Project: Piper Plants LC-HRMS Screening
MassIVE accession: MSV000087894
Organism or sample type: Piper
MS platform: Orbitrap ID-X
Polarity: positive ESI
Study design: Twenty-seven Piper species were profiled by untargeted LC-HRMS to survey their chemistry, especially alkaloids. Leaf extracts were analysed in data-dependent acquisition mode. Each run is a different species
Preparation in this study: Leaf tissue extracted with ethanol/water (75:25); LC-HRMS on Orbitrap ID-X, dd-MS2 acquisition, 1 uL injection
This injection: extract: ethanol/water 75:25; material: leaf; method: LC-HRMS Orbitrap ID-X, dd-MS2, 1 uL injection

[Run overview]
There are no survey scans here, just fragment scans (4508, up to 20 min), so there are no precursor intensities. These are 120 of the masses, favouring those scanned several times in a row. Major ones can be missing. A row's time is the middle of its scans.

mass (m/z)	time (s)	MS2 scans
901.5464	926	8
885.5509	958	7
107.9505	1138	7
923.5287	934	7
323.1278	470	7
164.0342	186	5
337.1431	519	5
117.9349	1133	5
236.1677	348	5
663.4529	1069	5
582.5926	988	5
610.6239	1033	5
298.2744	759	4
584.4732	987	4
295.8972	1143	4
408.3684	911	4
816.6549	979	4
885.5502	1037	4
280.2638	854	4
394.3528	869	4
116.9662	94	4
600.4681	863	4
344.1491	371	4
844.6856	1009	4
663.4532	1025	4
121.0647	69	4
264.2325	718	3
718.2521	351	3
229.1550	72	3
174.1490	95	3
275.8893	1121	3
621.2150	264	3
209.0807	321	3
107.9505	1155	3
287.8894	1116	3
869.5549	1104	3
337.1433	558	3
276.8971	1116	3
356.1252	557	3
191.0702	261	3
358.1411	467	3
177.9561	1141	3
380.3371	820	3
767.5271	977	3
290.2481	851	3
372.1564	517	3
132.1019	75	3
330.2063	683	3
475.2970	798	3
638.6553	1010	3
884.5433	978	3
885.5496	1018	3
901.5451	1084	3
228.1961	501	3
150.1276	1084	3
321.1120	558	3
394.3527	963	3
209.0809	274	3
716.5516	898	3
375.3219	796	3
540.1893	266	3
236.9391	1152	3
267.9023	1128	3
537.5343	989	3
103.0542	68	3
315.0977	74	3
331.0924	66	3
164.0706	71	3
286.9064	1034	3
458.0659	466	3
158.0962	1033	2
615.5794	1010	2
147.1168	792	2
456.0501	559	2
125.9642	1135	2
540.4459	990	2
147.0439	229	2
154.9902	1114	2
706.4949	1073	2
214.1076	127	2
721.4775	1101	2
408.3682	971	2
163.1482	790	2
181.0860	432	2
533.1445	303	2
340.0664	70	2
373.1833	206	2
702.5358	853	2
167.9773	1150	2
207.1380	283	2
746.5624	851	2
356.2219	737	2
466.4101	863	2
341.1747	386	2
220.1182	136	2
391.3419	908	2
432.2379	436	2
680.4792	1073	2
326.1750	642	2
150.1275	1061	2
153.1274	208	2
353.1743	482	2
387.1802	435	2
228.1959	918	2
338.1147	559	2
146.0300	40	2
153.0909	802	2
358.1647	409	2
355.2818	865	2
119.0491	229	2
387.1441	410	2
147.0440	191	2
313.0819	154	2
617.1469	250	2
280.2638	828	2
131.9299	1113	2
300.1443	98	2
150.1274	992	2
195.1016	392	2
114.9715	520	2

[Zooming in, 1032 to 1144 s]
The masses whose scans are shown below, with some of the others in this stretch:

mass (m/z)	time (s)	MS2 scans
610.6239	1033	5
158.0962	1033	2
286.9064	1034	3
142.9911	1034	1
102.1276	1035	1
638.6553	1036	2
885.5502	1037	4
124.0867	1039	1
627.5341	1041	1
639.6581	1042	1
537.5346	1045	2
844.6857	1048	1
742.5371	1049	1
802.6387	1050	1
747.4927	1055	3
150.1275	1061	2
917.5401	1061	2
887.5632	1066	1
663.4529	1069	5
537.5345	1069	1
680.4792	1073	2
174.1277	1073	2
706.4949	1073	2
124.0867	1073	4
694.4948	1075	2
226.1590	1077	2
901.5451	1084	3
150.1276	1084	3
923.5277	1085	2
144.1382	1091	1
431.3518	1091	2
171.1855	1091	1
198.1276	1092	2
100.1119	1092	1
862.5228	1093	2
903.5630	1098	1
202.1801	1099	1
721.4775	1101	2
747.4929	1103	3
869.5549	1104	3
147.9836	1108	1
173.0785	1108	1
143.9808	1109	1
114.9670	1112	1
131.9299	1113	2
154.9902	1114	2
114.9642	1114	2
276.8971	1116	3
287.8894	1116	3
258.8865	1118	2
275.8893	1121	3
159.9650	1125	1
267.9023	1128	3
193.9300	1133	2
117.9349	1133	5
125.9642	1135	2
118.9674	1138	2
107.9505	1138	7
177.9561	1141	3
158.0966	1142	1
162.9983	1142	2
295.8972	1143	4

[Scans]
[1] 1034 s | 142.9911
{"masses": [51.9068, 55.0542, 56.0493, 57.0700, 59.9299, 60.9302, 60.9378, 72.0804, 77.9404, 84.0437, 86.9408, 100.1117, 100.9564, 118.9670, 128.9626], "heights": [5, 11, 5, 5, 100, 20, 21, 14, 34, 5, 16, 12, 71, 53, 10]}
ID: Reads as inorganic or metal-containing ion.

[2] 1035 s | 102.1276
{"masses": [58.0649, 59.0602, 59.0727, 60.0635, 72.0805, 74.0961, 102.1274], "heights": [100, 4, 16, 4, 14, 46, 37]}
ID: Likely Triethylamine, CCN(CC)CC (C6H15N, [M+H]+). Class: Organonitrogen compounds.
Chance of each structure for C6H15N [M+H]+: Triethylamine, CCN(CC)CC, p=0.81; other, p=0.19
Annotated peaks: m/z 102.1274 C6H16N+ precursor; m/z 74.0961 C4H12N+ loss of C2H4; m/z 72.0805 C4H10N+ loss of C2H6; m/z 58.0649 C3H8N+ loss of C3H8

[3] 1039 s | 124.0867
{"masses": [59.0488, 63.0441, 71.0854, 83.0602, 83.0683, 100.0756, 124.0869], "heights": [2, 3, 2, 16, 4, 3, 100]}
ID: The ion is C6H10N3+.
Annotated peaks: m/z 124.0869 C6H10N3+ precursor; m/z 83.0602 C4H7N2+ loss of C2H3N

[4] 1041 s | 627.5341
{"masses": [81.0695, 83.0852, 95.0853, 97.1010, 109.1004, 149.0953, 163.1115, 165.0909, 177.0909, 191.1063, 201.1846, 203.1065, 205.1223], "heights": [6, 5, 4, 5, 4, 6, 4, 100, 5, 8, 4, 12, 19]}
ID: Ion formula probably C41H71O4+.
Annotated peaks: m/z 205.1223 C13H17O2+; m/z 203.1065 C13H15O2+; m/z 191.1063 C12H15O2+; m/z 177.0909 C11H13O2+; m/z 165.0909 C10H13O2+; m/z 149.0953 C10H13O+; m/z 109.1004 C8H13+; m/z 97.1010 C7H13+; m/z 83.0852 C6H11+; m/z 81.0695 C6H9+

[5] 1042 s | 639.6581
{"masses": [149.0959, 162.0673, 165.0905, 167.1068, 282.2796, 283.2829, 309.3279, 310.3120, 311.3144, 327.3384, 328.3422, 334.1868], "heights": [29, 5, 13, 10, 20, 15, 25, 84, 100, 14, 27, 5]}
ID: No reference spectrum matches. Formula: undetermined. By mass alone: 167.1068 C10H15O2+, 149.0959 C10H13O+.

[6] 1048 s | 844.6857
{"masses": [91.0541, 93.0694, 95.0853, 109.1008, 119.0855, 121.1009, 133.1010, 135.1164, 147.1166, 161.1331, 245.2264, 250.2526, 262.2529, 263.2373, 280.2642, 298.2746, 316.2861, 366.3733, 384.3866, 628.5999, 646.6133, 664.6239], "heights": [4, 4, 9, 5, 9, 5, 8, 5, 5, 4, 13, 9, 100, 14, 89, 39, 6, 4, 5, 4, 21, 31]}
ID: Likely formula C48H93NO10 ([M+H]+, ion C48H94NO10+).
Annotated peaks: m/z 664.6239 C42H82NO4+; m/z 646.6133 C42H80NO3+; m/z 366.3733 C24H48NO+; m/z 298.2746 C18H36NO2+; m/z 263.2373 C18H31O+; m/z 262.2529 C18H32N+; m/z 250.2526 C17H32N+; m/z 245.2264 C18H29+; m/z 161.1331 C12H17+; m/z 147.1166 C11H15+; m/z 135.1164 C10H15+; m/z 133.1010 C10H13+; m/z 121.1009 C9H13+; m/z 119.0855 C9H11+; m/z 109.1008 C8H13+; m/z 95.0853 C7H11+; m/z 93.0694 C7H9+; m/z 91.0541 C7H7+

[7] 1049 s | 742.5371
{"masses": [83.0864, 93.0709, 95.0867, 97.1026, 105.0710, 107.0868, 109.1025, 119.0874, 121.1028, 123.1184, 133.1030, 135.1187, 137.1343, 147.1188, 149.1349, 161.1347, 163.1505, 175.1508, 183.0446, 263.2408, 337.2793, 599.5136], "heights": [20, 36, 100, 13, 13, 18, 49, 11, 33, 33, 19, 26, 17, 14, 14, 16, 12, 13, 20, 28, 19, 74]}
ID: The ion is C41H77NO8P+.

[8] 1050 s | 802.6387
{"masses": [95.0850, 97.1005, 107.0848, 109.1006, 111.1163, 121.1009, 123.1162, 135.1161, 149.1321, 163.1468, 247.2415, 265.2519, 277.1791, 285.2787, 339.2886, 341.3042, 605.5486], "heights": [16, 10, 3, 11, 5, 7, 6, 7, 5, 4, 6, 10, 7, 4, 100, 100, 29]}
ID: Lipid: MGDG 18:0_18:1 (C45H84O10, [M+NH4]+).
Annotated peaks: m/z 605.5486 C39H73O4+; m/z 341.3042 C21H41O3+; m/z 339.2886 C21H39O3+; m/z 277.1791 C17H25O3+; m/z 265.2519 C18H33O+; m/z 247.2415 C18H31+; m/z 149.1321 C11H17+; m/z 135.1161 C10H15+; m/z 123.1162 C9H15+; m/z 121.1009 C9H13+; m/z 111.1163 C8H15+; m/z 109.1006 C8H13+; m/z 97.1005 C7H13+; m/z 95.0850 C7H11+

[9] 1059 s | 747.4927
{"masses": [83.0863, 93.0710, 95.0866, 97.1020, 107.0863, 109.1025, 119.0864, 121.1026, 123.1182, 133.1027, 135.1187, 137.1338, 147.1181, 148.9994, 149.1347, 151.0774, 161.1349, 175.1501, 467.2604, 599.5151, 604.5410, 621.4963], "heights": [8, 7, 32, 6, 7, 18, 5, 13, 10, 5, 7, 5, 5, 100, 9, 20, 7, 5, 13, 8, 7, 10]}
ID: The ion is C41H73NaO8P+. This ion alone may not settle the call.
Annotated peaks: m/z 107.0863 C8H11+; m/z 83.0863 C6H11+

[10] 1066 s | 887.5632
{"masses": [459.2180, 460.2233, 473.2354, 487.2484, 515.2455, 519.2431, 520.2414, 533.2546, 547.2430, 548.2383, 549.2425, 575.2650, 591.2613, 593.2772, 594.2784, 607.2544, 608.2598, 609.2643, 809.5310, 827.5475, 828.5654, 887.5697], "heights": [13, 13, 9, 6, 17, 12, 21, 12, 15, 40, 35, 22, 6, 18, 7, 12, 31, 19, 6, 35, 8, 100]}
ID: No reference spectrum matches. Formula: undetermined.

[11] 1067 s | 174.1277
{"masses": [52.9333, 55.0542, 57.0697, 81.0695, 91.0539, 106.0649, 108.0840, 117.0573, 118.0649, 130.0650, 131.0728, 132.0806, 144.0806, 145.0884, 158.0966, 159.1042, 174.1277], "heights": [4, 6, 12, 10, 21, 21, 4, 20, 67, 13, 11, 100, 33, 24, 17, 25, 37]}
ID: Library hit: 2,2,4-Trimethyl-1,2-dihydroquinoline; C12H15N; [M+H]+; CC1=CC(C)(C)Nc2ccccc21.
Annotated peaks: m/z 174.1277 C12H16N+ precursor; m/z 159.1042 C11H13N+•; m/z 158.0966 C11H12N+ loss of CH4; m/z 145.0884 C10H11N+•; m/z 144.0806 C10H10N+ loss of C2H6; m/z 132.0806 C9H10N+ loss of C3H6; m/z 131.0728 C9H9N+•; m/z 130.0650 C9H8N+ loss of C3H8; m/z 118.0649 C8H8N+ loss of C4H8; m/z 117.0573 C8H7N+•; m/z 106.0649 C7H8N+ loss of C5H8; m/z 91.0539 C7H7+ loss of C5H9N; m/z 57.0697 C4H9+

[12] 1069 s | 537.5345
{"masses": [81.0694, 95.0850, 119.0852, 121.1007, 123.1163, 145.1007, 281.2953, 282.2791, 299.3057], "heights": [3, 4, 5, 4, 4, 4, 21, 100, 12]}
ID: Likely formula C34H68N2O2 ([M+H]+, ion C34H69N2O2+). Class: Fatty Acyls.
Chance of each structure for C34H68N2O2 [M+H]+: N-[2-(hexadecanoylamino)ethyl]hexadecanamide, CCCCCCCCCCCCCCCC(=O)NCCNC(=O)CCCCCCCCCCCCCCC, p=0.49; other, p=0.51
Annotated peaks: m/z 299.3057 C18H39N2O+; m/z 282.2791 C18H36NO+; m/z 281.2953 C18H37N2+; m/z 145.1007 C11H13+; m/z 123.1163 C9H15+; m/z 119.0852 C9H11+

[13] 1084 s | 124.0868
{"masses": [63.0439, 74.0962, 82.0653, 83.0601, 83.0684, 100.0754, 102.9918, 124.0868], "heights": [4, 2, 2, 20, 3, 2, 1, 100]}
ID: The ion is C6H10N3+.
Annotated peaks: m/z 124.0868 C6H10N3+ precursor; m/z 83.0601 C4H7N2+ loss of C2H3N; m/z 82.0653 C5H8N+ loss of CH2N2

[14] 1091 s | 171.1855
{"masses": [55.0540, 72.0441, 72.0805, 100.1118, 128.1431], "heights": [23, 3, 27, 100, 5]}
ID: The ion is C10H23N2+.
Annotated peaks: m/z 128.1431 C8H18N+ loss of C2H5N; m/z 100.1118 C6H14N+ loss of C4H9N; m/z 72.0805 C4H10N+ loss of C6H13N; m/z 55.0540 C4H7+

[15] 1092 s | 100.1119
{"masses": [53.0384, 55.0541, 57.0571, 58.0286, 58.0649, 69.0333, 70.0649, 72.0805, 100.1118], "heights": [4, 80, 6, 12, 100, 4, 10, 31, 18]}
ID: The ion is C6H14N+.
Annotated peaks: m/z 100.1118 C6H14N+ precursor; m/z 72.0805 C4H10N+ loss of C2H4; m/z 70.0649 C4H8N+ loss of C2H6; m/z 58.0649 C3H8N+ loss of C3H6; m/z 55.0541 C4H7+ loss of C2H7N; m/z 53.0384 C4H5+

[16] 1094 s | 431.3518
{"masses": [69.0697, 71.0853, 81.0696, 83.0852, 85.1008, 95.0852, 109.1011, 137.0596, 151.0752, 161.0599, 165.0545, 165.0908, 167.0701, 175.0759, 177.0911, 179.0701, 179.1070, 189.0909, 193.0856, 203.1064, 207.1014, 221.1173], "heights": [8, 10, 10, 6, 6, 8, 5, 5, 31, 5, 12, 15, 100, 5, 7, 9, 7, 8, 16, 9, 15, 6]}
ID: The ion is C28H47O3+. Class: Prenol lipids.
Annotated peaks: m/z 221.1173 C13H17O3+; m/z 207.1014 C12H15O3+; m/z 203.1064 C13H15O2+; m/z 193.0856 C11H13O3+; m/z 189.0909 C12H13O2+; m/z 179.1070 C11H15O2+; m/z 179.0701 C10H11O3+; m/z 177.0911 C11H13O2+; m/z 175.0759 C11H11O2+; m/z 167.0701 C9H11O3+; m/z 165.0908 C10H13O2+; m/z 165.0545 C9H9O3+; m/z 161.0599 C10H9O2+; m/z 151.0752 C9H11O2+; m/z 137.0596 C8H9O2+; m/z 109.1011 C8H13+; m/z 95.0852 C7H11+; m/z 85.1008 C6H13+; m/z 83.0852 C6H11+; m/z 81.0696 C6H9+; m/z 71.0853 C5H11+; m/z 69.0697 C5H9+

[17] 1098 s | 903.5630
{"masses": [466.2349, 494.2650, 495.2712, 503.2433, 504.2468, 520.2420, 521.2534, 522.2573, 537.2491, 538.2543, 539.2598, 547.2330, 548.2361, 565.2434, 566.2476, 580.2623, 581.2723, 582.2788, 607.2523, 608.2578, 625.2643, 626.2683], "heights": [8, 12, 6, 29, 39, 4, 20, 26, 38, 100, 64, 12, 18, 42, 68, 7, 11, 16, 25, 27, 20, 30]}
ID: Ion formula probably C55H75N4O7+.
Chance of each structure for C55H74N4O7 [M+H]+: C=Cc1c(C)c2cc3nc(c4c5nc(cc6[nH]c(cc1[nH]2)c(C)c6CC)C(C)=C5C(=O)OC4(O)C(=O)OC)C(CCC(=O)OCC=C(C)CCCC(C)CCCC(C)CCCC(C)C)C3C, p=0.26; CCC1=C(C)C2=NC1=CC1=C(C)C3=C(O)C(O)(C(=O)OC)C(=C4NC(=CC5=NC(=C2)C(C(C)=O)=C5C)C(C)C4CCC(=O)OCC=C(C)CCCC(C)CCCC(C)CCCC(C)C)C3=N1, p=0.13; other, p=0.61
Annotated peaks: m/z 625.2643 C35H37N4O7+; m/z 607.2523 C35H35N4O6+; m/z 565.2434 C33H33N4O5+; m/z 548.2361 C30H34N3O7+; m/z 547.2330 C33H31N4O4+; m/z 539.2598 C29H37N3O7+•; m/z 538.2543 C29H36N3O7+; m/z 537.2491 C32H33N4O4+; m/z 522.2573 C29H36N3O6+; m/z 520.2420 C29H34N3O6+; m/z 504.2468 C29H34N3O5+; m/z 494.2650 C28H36N3O5+

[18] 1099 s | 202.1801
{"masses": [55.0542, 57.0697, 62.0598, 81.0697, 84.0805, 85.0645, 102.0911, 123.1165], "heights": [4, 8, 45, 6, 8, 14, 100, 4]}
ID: Putatively 4-Hydroxy-1-(2-hydroxyethyl)-2,2,6,6-tetramethylpiperidine (C11H23NO2, [M+H]+): CC1(C)CC(O)CC(C)(C)N1CCO.
Annotated peaks: m/z 123.1165 C9H15+; m/z 102.0911 C5H12NO+; m/z 85.0645 C5H9O+; m/z 84.0805 C5H10N+ tetrahydropyridinium (piperidine type); m/z 81.0697 C6H9+; m/z 62.0598 C2H8NO+; m/z 57.0697 C4H9+; m/z 55.0542 C4H7+

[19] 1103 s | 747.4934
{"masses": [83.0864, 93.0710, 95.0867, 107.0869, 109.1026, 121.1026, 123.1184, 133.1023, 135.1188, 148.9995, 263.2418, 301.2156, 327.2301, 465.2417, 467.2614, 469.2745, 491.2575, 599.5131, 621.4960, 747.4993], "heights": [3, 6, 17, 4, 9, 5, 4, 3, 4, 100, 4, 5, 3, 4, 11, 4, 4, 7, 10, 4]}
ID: Ion formula probably C41H73NaO8P+. This ion alone may not settle the call.
Annotated peaks: m/z 747.4993 C41H73NaO8P+ precursor; m/z 301.2156 C20H29O2+

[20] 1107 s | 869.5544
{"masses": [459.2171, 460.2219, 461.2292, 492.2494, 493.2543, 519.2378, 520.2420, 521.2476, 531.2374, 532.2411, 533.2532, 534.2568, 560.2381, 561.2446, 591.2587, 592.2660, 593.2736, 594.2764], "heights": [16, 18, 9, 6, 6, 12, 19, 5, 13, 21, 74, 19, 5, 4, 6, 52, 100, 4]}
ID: Ion formula probably C55H73N4O5+.
Chance of each structure for C55H72N4O5 [M+H]+: C=Cc1c(C)c2cc3nc(c4c5[nH]c(cc6nc(cc1[nH]2)C(C)=C6CC)c(C)c5C(=O)C4C(=O)OC)C(CCC(=O)OCC=C(C)CCC=C(C)CCCC(C)CCCC(C)C)C3C (in silico), p=0.13; other, p=0.87
Annotated peaks: m/z 593.2736 C35H37N4O5+; m/z 592.2660 C35H36N4O5+•; m/z 591.2587 C35H35N4O5+; m/z 533.2532 C33H33N4O3+; m/z 531.2374 C33H31N4O3+; m/z 519.2378 C32H31N4O3+; m/z 492.2494 C28H34N3O5+; m/z 460.2219 C27H30N3O4+

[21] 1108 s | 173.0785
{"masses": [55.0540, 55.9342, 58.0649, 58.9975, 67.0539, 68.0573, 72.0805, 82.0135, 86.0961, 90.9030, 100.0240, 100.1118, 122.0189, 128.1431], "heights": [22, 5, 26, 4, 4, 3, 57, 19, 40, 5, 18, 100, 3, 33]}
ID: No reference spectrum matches. Formula: undetermined.

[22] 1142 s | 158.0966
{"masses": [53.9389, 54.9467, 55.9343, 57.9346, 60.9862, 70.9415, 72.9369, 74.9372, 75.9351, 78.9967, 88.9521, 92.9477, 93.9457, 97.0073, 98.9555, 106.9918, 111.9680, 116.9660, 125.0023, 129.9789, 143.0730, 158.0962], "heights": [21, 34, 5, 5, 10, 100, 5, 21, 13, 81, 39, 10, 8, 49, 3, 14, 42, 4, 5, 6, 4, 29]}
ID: Ion formula probably C11H12N+. The call may need more than this one scan. Some main peaks are unassigned, so the spectrum may be mixed.

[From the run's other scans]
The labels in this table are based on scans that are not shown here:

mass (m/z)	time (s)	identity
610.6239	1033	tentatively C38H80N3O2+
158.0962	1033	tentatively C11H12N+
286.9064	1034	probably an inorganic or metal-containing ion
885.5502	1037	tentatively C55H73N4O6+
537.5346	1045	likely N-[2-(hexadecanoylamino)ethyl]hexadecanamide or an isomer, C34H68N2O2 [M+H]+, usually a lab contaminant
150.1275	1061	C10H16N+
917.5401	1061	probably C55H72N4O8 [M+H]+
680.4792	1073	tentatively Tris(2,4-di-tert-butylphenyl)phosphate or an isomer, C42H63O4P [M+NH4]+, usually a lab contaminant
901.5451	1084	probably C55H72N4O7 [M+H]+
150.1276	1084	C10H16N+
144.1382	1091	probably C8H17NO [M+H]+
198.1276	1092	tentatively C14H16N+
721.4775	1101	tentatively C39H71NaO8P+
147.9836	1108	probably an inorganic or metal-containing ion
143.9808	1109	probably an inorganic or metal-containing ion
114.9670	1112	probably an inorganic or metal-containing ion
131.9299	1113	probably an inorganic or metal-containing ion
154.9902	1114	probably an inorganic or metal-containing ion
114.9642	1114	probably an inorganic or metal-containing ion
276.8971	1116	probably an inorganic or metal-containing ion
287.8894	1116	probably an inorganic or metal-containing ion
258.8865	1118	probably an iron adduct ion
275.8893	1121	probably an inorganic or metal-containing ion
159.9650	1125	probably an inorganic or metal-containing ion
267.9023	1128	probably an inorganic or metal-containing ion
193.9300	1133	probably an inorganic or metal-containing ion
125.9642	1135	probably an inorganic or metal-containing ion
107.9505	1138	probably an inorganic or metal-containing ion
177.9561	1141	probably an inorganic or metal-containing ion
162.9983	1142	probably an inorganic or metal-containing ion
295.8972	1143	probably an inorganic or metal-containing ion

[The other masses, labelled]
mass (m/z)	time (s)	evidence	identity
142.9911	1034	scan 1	probably an inorganic or metal-containing ion
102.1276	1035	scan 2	likely Triethylamine, C6H15N [M+H]+, usually a lab contaminant
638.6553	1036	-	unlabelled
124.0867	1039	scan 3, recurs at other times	C6H10N3+ (perhaps background, or a peak's tail)
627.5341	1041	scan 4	tentatively C41H71O4+
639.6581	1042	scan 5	unlabelled
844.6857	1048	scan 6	probably C48H93NO10 [M+H]+
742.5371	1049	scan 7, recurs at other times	probably C41H77NO8P+ (perhaps background, or a peak's tail)
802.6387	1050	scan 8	MGDG 18:0_18:1, C45H84O10 [M+NH4]+
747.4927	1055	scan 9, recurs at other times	probably C41H73NaO8P+ (perhaps background, or a peak's tail)
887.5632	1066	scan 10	unlabelled
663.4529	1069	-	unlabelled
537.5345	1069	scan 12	probably C34H68N2O2 [M+H]+
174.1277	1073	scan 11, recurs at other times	putatively 2,2,4-Trimethyl-1,2-dihydroquinoline, C12H15N [M+H]+, usually a lab contaminant (perhaps background, or a peak's tail)
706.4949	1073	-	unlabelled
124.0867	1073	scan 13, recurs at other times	C6H10N3+ (perhaps background, or a peak's tail)
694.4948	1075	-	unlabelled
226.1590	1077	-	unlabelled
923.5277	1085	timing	probably [M+Na]+ of the molecule that gives 901.5451 (C55H72N4O7)
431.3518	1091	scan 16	C28H47O3+
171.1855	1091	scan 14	C10H23N2+
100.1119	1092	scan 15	C6H14N+
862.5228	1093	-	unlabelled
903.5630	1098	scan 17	tentatively C55H75N4O7+
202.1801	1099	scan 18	putatively 4-Hydroxy-1-(2-hydroxyethyl)-2,2,6,6-tetramethylpiperidine, C11H23NO2 [M+H]+, usually a lab contaminant
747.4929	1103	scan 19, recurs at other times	tentatively C41H73NaO8P+ (perhaps background, or a peak's tail)
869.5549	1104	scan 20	tentatively C55H73N4O5+
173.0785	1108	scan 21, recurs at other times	unlabelled (perhaps background, or a peak's tail)
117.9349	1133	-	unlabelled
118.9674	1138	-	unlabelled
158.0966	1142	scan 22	tentatively C11H12N+ (the spectrum may be mixed)

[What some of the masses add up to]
- At 1084 s, 2 masses probably come from one molecule, C55H72N4O7: 901.5451 [M+H]+ and 923.5277 [M+Na]+.